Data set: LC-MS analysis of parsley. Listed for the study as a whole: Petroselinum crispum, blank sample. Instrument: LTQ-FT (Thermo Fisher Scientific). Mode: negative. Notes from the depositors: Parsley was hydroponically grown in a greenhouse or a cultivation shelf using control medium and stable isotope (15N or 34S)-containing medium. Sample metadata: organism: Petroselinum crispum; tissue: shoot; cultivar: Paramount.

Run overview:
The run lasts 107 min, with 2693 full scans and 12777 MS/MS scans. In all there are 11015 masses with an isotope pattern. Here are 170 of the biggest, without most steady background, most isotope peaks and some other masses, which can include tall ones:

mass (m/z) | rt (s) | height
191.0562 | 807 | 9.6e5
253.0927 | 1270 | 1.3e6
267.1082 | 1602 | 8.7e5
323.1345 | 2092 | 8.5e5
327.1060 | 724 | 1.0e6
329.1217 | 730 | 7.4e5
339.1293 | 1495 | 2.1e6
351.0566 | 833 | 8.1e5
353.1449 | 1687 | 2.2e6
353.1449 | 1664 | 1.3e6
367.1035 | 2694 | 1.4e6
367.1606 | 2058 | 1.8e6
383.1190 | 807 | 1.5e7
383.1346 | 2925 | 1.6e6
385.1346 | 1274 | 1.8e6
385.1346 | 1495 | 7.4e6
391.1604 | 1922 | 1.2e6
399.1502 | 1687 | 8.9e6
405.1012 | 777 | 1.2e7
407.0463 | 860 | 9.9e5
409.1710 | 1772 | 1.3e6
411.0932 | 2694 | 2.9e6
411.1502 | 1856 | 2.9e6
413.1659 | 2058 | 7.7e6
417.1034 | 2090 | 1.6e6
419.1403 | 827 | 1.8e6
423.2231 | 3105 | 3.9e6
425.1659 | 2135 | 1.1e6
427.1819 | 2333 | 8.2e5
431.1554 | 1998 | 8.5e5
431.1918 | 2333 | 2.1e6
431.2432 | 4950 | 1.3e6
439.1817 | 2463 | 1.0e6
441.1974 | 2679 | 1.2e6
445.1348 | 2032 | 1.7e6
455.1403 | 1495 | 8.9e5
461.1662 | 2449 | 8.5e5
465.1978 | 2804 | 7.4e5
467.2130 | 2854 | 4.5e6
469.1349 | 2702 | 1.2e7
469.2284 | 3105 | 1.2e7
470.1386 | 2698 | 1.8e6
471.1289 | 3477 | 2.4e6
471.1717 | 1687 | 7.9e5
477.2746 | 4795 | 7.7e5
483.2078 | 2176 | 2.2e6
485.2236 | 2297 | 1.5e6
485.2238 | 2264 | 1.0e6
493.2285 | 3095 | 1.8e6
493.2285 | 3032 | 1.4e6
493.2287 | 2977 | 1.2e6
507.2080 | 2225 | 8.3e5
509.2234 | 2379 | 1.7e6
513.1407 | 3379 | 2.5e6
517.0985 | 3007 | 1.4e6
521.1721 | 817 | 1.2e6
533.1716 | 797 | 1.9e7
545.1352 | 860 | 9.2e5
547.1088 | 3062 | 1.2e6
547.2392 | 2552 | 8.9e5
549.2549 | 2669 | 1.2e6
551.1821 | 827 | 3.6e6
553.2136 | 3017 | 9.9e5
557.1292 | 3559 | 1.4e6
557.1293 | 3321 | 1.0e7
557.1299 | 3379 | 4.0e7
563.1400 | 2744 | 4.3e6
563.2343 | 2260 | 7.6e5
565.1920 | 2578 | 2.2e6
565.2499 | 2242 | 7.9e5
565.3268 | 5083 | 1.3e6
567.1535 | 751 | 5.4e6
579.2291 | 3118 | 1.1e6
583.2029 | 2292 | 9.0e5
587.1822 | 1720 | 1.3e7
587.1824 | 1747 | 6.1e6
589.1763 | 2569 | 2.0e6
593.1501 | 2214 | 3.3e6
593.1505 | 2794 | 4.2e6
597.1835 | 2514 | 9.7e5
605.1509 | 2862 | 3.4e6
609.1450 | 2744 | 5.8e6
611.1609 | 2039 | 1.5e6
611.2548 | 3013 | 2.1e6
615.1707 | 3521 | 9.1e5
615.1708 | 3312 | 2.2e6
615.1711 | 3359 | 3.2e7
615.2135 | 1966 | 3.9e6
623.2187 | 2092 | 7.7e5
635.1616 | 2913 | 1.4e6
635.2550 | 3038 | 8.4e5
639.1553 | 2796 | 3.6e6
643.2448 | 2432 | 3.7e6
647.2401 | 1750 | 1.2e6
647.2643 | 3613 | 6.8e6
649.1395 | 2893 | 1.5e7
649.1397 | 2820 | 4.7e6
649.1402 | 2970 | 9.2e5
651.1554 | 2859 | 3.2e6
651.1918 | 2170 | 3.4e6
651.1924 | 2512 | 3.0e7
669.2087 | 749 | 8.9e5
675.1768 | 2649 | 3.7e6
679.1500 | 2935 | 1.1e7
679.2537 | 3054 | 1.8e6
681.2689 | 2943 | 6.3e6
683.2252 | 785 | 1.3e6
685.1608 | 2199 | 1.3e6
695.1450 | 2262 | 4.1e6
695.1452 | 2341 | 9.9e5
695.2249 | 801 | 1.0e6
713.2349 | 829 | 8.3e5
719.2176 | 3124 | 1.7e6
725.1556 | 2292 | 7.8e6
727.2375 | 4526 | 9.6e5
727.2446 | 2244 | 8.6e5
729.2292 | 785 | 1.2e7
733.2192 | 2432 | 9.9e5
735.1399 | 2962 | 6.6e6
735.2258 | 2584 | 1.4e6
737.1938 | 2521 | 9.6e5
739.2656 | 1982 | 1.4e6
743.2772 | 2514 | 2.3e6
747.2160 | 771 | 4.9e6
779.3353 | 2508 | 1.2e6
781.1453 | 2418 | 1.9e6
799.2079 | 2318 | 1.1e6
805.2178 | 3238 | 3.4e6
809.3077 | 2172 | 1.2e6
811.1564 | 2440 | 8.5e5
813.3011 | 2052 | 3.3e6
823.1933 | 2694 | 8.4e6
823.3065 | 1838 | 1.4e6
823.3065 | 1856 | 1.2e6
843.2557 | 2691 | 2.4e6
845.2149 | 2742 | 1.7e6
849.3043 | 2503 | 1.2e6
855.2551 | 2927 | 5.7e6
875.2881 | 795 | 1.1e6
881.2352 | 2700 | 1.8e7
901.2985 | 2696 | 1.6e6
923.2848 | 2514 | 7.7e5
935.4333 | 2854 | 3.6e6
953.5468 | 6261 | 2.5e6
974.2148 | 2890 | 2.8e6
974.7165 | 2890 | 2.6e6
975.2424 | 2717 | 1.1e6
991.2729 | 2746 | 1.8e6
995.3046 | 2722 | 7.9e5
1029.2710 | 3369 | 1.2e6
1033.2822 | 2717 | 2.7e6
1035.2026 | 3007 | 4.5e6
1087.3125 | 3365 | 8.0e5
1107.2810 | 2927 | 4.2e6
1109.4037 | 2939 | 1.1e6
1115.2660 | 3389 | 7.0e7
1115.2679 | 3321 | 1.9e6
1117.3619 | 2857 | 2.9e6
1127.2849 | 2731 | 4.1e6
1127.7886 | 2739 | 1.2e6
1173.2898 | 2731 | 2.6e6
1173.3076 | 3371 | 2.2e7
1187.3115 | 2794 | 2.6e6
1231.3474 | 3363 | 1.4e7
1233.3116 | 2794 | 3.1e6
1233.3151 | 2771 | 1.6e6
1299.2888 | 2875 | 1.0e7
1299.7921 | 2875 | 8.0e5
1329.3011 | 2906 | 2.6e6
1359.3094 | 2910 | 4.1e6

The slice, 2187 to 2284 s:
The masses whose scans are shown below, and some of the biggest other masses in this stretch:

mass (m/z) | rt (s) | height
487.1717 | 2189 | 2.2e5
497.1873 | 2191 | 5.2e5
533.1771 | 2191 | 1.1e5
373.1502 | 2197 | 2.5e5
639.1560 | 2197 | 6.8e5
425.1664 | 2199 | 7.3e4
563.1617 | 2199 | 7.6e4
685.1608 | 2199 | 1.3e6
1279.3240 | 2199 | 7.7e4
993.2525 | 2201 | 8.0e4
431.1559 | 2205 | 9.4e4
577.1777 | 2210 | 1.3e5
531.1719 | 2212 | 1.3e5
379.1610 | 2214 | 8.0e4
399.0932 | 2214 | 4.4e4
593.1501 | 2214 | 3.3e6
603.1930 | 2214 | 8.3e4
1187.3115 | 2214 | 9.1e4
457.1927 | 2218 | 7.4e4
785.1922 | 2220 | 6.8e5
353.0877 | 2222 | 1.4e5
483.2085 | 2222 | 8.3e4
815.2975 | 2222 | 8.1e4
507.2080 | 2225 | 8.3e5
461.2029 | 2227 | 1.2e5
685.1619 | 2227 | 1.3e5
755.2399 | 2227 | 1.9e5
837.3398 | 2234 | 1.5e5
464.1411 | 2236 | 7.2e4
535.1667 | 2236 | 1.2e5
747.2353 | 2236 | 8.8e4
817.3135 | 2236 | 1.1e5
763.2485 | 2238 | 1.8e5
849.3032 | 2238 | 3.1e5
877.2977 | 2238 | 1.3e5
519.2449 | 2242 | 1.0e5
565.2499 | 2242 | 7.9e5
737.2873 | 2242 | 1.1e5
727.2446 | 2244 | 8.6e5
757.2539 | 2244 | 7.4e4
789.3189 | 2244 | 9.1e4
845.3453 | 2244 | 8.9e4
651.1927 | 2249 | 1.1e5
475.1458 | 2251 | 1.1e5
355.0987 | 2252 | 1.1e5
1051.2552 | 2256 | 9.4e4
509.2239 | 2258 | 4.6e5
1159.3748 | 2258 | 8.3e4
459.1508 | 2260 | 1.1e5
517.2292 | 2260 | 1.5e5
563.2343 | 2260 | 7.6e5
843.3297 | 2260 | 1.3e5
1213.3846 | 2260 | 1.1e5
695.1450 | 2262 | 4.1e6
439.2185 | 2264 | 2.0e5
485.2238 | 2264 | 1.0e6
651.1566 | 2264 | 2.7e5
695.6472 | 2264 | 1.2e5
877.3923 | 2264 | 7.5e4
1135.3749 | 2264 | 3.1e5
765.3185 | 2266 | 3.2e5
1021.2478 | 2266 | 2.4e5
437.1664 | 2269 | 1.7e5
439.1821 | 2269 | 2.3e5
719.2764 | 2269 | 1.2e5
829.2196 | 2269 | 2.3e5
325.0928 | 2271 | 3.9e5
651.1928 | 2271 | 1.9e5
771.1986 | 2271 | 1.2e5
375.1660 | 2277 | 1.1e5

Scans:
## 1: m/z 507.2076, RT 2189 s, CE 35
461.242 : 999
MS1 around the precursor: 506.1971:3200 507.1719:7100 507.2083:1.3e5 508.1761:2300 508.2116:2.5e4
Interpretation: Ion formula C22H35O13-; adduct and structure open. A better scan would help confirm this. Much of the strong signal is not assigned to this ion.

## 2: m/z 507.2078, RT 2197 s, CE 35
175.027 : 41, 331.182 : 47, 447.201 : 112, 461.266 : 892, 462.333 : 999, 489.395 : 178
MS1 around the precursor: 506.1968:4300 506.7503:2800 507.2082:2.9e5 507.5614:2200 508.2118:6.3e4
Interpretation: Ion formula C22H35O13-; adduct and structure open. A better scan would help confirm this. Much of the strong signal is not assigned to this ion.

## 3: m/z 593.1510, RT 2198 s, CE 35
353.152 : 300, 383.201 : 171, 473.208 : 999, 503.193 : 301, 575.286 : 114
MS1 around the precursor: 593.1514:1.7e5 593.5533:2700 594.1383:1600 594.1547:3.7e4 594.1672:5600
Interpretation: Best ion formula, uncertain: C27H29O15-. A better scan would help confirm this. Much of the strong signal is not assigned to this ion.

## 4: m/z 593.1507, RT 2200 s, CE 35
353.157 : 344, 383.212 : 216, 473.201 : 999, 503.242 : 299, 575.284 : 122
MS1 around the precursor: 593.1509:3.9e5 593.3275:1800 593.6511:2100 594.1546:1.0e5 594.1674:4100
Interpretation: Best ion formula, uncertain: C27H29O15-. A better scan would help confirm this. Much of the strong signal is not assigned to this ion.

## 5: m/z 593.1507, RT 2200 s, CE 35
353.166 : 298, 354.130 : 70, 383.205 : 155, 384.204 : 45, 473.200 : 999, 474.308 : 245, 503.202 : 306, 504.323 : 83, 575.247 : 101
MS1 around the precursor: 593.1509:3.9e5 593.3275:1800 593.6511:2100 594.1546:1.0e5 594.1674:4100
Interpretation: Best ion formula, uncertain: C27H29O15-. A better scan would help confirm this. Much of the strong signal is not assigned to this ion.

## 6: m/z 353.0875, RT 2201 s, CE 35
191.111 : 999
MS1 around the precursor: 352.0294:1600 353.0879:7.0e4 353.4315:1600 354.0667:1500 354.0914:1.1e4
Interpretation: Ion formula C16H17O9-; adduct and structure open. A better scan would help confirm this. Much of the strong signal is not assigned to this ion.

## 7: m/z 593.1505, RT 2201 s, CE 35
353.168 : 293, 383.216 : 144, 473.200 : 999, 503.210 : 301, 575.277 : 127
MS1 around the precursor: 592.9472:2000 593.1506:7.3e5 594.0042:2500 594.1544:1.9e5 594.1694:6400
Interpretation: Best ion formula, uncertain: C27H29O15-. A better scan would help confirm this. Much of the strong signal is not assigned to this ion.

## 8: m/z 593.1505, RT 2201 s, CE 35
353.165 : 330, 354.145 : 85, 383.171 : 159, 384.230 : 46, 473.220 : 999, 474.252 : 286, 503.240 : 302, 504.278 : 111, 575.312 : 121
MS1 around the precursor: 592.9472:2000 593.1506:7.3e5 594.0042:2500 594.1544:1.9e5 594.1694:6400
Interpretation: Best ion formula, uncertain: C27H29O15-. A better scan would help confirm this. Much of the strong signal is not assigned to this ion.

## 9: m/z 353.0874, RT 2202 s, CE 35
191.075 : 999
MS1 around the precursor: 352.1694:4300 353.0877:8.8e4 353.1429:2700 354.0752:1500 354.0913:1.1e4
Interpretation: Ion formula C16H17O9-; adduct and structure open. A better scan would help confirm this. Much of the strong signal is not assigned to this ion.

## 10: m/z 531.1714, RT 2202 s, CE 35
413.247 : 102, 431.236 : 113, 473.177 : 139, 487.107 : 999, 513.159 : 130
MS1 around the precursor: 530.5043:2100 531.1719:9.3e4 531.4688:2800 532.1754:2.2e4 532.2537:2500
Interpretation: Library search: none. Formula candidates: C36H23N2O3-, score 0.12.

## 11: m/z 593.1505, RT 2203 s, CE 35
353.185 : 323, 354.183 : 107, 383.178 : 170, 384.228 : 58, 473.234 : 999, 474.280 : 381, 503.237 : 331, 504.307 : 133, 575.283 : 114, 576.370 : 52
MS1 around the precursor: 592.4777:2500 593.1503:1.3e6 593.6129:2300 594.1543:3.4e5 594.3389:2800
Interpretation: Best ion formula, uncertain: C27H29O15-. A better scan would help confirm this. Much of the strong signal is not assigned to this ion.

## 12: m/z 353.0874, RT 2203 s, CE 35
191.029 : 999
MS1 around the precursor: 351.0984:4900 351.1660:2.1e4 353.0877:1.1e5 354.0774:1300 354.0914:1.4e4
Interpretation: Ion formula C16H17O9-; adduct and structure open. A better scan would help confirm this. Much of the strong signal is not assigned to this ion.

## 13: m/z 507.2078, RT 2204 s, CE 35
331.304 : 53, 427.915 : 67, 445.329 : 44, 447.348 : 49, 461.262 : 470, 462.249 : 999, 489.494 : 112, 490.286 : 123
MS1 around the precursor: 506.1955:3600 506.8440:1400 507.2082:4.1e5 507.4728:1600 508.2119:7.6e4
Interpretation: Ion formula C22H35O13-; adduct and structure open. A better scan would help confirm this. Much of the strong signal is not assigned to this ion.

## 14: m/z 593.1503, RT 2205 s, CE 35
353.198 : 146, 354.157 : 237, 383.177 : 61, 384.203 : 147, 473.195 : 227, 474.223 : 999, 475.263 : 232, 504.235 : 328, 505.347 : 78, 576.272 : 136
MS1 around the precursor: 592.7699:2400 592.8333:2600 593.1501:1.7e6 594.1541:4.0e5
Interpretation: Best ion formula, uncertain: C27H29O15-. A better scan would help confirm this. Much of the strong signal is not assigned to this ion.

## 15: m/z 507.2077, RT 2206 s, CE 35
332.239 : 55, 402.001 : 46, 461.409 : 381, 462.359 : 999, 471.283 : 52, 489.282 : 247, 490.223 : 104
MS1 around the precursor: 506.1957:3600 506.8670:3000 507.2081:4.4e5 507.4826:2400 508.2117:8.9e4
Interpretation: Ion formula C22H35O13-; adduct and structure open. A better scan would help confirm this. Much of the strong signal is not assigned to this ion.

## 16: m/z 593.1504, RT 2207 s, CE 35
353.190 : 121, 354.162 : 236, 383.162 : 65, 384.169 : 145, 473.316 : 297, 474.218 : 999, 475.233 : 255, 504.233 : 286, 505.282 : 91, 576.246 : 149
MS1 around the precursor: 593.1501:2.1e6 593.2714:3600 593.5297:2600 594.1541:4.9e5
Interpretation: Best ion formula, uncertain: C27H29O15-. A better scan would help confirm this. Much of the strong signal is not assigned to this ion.

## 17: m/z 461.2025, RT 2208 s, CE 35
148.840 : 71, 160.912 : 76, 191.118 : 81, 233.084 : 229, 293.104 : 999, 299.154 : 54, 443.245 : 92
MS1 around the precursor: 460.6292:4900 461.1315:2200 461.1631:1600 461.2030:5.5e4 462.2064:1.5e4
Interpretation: Best ion formula, uncertain: C21H33O11-. This ion alone may not settle the call. Much of the strong signal is not assigned to this ion.

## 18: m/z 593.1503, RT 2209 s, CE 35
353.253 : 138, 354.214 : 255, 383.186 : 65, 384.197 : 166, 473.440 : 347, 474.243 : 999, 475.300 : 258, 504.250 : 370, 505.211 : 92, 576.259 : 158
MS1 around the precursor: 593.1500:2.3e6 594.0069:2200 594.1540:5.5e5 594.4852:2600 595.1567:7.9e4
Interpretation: Ion formula C27H29O15-; adduct and structure open. A better scan would help confirm this. Much of the strong signal is not assigned to this ion.

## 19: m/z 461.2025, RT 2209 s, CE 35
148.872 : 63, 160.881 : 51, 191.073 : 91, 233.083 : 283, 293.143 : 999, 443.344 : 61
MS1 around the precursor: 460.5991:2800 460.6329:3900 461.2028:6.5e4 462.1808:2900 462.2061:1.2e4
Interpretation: Best ion formula, uncertain: C21H33O11-. This ion alone may not settle the call.

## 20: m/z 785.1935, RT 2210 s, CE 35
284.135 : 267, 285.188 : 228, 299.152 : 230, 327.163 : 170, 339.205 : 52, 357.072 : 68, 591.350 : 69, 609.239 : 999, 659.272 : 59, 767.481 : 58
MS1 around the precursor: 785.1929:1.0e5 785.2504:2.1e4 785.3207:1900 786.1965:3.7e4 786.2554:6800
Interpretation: Best ion formula, uncertain: C37H37O19-. A better scan would help confirm this.

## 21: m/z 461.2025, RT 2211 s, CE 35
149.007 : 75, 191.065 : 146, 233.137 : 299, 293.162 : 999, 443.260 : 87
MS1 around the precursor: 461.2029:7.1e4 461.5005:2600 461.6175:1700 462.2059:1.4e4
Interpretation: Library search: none. Formula candidates: C23H30FN4O3S-, score 0.25.

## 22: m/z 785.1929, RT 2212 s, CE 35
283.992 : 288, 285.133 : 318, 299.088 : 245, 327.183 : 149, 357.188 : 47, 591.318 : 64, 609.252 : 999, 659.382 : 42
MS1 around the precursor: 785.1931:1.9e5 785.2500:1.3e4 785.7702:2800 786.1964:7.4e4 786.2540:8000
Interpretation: Best ion formula, uncertain: C37H37O19-. A better scan would help confirm this. Much of the strong signal is not assigned to this ion.

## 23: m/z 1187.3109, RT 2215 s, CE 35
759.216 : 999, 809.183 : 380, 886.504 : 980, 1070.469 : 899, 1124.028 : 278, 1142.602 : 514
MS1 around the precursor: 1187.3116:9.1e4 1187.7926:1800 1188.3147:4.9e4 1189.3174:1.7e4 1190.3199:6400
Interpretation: Best ion formula, uncertain: C54H59O30-. This ion alone may not settle the call. Much of the strong signal is not assigned to this ion.

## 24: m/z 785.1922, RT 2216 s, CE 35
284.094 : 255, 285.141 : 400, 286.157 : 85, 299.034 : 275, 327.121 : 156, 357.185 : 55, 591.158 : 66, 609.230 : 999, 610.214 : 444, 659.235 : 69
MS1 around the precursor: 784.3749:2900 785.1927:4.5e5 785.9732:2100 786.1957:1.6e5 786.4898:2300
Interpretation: Best ion formula, uncertain: C37H37O19-. A better scan would help confirm this.

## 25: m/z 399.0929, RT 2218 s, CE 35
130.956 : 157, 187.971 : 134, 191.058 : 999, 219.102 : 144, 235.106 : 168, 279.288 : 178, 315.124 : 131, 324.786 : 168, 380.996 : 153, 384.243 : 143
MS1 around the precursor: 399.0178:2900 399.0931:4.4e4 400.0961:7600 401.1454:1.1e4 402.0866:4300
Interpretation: Best ion formula, uncertain: C17H19O11-. Much of the strong signal is not assigned to this ion.

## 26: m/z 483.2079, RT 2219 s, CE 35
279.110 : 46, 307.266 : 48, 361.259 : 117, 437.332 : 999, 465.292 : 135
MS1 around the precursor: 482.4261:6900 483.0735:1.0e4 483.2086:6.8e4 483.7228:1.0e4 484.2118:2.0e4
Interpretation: Best ion formula, uncertain: C20H35O13-. A better scan would help confirm this. Much of the strong signal is not assigned to this ion.

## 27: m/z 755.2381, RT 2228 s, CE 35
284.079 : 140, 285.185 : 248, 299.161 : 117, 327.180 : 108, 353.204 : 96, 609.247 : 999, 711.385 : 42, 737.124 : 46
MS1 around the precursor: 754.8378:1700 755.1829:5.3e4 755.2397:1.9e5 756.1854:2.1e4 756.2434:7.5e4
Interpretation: Best ion formula, uncertain: C34H43O19-. A better scan would help confirm this. Much of the strong signal is not assigned to this ion.

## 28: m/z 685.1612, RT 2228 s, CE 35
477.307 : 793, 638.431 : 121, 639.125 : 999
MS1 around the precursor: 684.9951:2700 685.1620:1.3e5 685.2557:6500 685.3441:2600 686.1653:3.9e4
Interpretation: Best ion formula, uncertain: C29H33O19-. A better scan would help confirm this.

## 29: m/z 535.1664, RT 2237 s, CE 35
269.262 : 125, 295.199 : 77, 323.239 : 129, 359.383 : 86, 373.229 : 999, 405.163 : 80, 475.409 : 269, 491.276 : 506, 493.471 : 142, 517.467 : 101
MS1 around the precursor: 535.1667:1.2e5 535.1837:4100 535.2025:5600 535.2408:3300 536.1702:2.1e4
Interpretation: Best ion formula, uncertain: C22H31O15-. This ion alone may not settle the call. Much of the strong signal is not assigned to this ion.

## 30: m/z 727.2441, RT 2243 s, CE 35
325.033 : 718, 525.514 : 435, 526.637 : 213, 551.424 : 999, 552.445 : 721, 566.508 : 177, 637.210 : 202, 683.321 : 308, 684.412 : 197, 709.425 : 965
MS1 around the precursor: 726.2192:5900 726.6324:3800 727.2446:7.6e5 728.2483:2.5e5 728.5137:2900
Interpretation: Best ion formula, uncertain: C33H43O18-. A better scan would help confirm this. Much of the strong signal is not assigned to this ion.

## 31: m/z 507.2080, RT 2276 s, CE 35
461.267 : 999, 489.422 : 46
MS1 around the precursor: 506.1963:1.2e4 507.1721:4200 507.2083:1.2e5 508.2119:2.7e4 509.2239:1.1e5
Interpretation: Best ion formula, uncertain: C22H35O13-. A better scan would help confirm this. Much of the strong signal is not assigned to this ion.

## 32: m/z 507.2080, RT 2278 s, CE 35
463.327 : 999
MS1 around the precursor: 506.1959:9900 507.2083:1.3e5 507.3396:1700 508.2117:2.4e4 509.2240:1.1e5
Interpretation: Best ion formula, uncertain: C22H35O13-. A better scan would help confirm this. Much of the strong signal is not assigned to this ion.

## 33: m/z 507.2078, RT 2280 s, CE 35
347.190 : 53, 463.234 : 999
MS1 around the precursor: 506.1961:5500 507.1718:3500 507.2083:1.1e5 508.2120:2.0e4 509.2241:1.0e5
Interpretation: Best ion formula, uncertain: C22H35O13-. A better scan would help confirm this. Much of the strong signal is not assigned to this ion.

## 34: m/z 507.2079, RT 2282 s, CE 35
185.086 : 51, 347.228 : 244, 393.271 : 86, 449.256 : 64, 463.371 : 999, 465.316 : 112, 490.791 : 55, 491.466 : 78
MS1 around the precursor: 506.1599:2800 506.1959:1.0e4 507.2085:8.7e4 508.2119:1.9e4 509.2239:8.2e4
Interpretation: Best ion formula, uncertain: C22H35O13-. A better scan would help confirm this. Much of the strong signal is not assigned to this ion.

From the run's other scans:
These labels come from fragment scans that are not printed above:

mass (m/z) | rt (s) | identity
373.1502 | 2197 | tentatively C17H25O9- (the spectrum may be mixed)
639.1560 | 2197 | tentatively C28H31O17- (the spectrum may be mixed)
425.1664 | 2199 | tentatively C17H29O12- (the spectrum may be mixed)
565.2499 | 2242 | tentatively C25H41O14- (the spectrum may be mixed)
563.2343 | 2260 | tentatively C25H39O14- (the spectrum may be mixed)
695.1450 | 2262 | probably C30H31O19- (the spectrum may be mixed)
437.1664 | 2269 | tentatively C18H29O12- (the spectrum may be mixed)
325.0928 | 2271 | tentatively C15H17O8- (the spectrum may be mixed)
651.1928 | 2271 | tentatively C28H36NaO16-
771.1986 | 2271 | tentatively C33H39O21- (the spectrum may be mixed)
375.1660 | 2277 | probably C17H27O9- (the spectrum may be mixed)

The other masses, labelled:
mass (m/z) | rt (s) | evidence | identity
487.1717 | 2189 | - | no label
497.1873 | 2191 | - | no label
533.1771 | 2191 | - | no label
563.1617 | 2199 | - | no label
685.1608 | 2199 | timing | probably [M+HCOO]- of the molecule that gives 639.1560 (tentatively C28H32O17)
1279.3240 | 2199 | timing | probably [2M-H]- of the molecule that gives 639.1560 (tentatively C28H32O17)
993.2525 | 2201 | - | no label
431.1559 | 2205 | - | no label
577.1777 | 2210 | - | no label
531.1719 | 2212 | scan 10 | no label
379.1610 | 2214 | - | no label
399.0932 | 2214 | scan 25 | tentatively C17H19O11- (the spectrum may be mixed)
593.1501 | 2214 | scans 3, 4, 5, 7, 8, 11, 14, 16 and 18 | tentatively C27H29O15- (the spectrum may be mixed)
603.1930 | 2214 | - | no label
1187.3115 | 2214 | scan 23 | tentatively C54H59O30- (the spectrum may be mixed)
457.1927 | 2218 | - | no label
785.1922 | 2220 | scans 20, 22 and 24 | tentatively C37H37O19-
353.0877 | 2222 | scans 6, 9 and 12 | probably C16H17O9- (the spectrum may be mixed)
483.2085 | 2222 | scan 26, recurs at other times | tentatively C20H35O13- (the spectrum may be mixed) (perhaps background, or a peak's tail)
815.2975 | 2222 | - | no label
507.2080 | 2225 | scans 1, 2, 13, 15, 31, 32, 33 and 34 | probably C22H35O13- (the spectrum may be mixed)
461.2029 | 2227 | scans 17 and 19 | tentatively C21H33O11- (the spectrum may be mixed)
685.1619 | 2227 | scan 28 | tentatively C29H33O19-
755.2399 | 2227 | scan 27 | tentatively C34H43O19- (the spectrum may be mixed)
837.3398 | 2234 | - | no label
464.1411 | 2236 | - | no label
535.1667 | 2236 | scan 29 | tentatively C22H31O15- (the spectrum may be mixed)
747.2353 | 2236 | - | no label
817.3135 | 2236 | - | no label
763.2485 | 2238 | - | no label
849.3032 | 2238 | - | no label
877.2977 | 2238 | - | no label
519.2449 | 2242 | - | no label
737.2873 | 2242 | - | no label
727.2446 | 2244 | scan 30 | tentatively C33H43O18- (the spectrum may be mixed)
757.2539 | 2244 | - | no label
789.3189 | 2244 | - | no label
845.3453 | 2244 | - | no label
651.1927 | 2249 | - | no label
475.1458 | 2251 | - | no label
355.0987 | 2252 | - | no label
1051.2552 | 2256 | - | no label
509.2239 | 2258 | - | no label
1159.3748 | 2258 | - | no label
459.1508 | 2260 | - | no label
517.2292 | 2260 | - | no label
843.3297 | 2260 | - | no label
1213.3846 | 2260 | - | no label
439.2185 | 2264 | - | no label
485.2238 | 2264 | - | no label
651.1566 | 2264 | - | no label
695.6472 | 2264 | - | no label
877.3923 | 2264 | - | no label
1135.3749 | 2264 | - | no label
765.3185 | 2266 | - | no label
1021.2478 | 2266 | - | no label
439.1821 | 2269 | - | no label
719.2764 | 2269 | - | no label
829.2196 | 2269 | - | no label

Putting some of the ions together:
- At 2197 s, 3 masses probably come from one molecule, C28H32O17: 639.1560 [M-H]-, 685.1608 [M+HCOO]- and 1279.3240 [2M-H]-.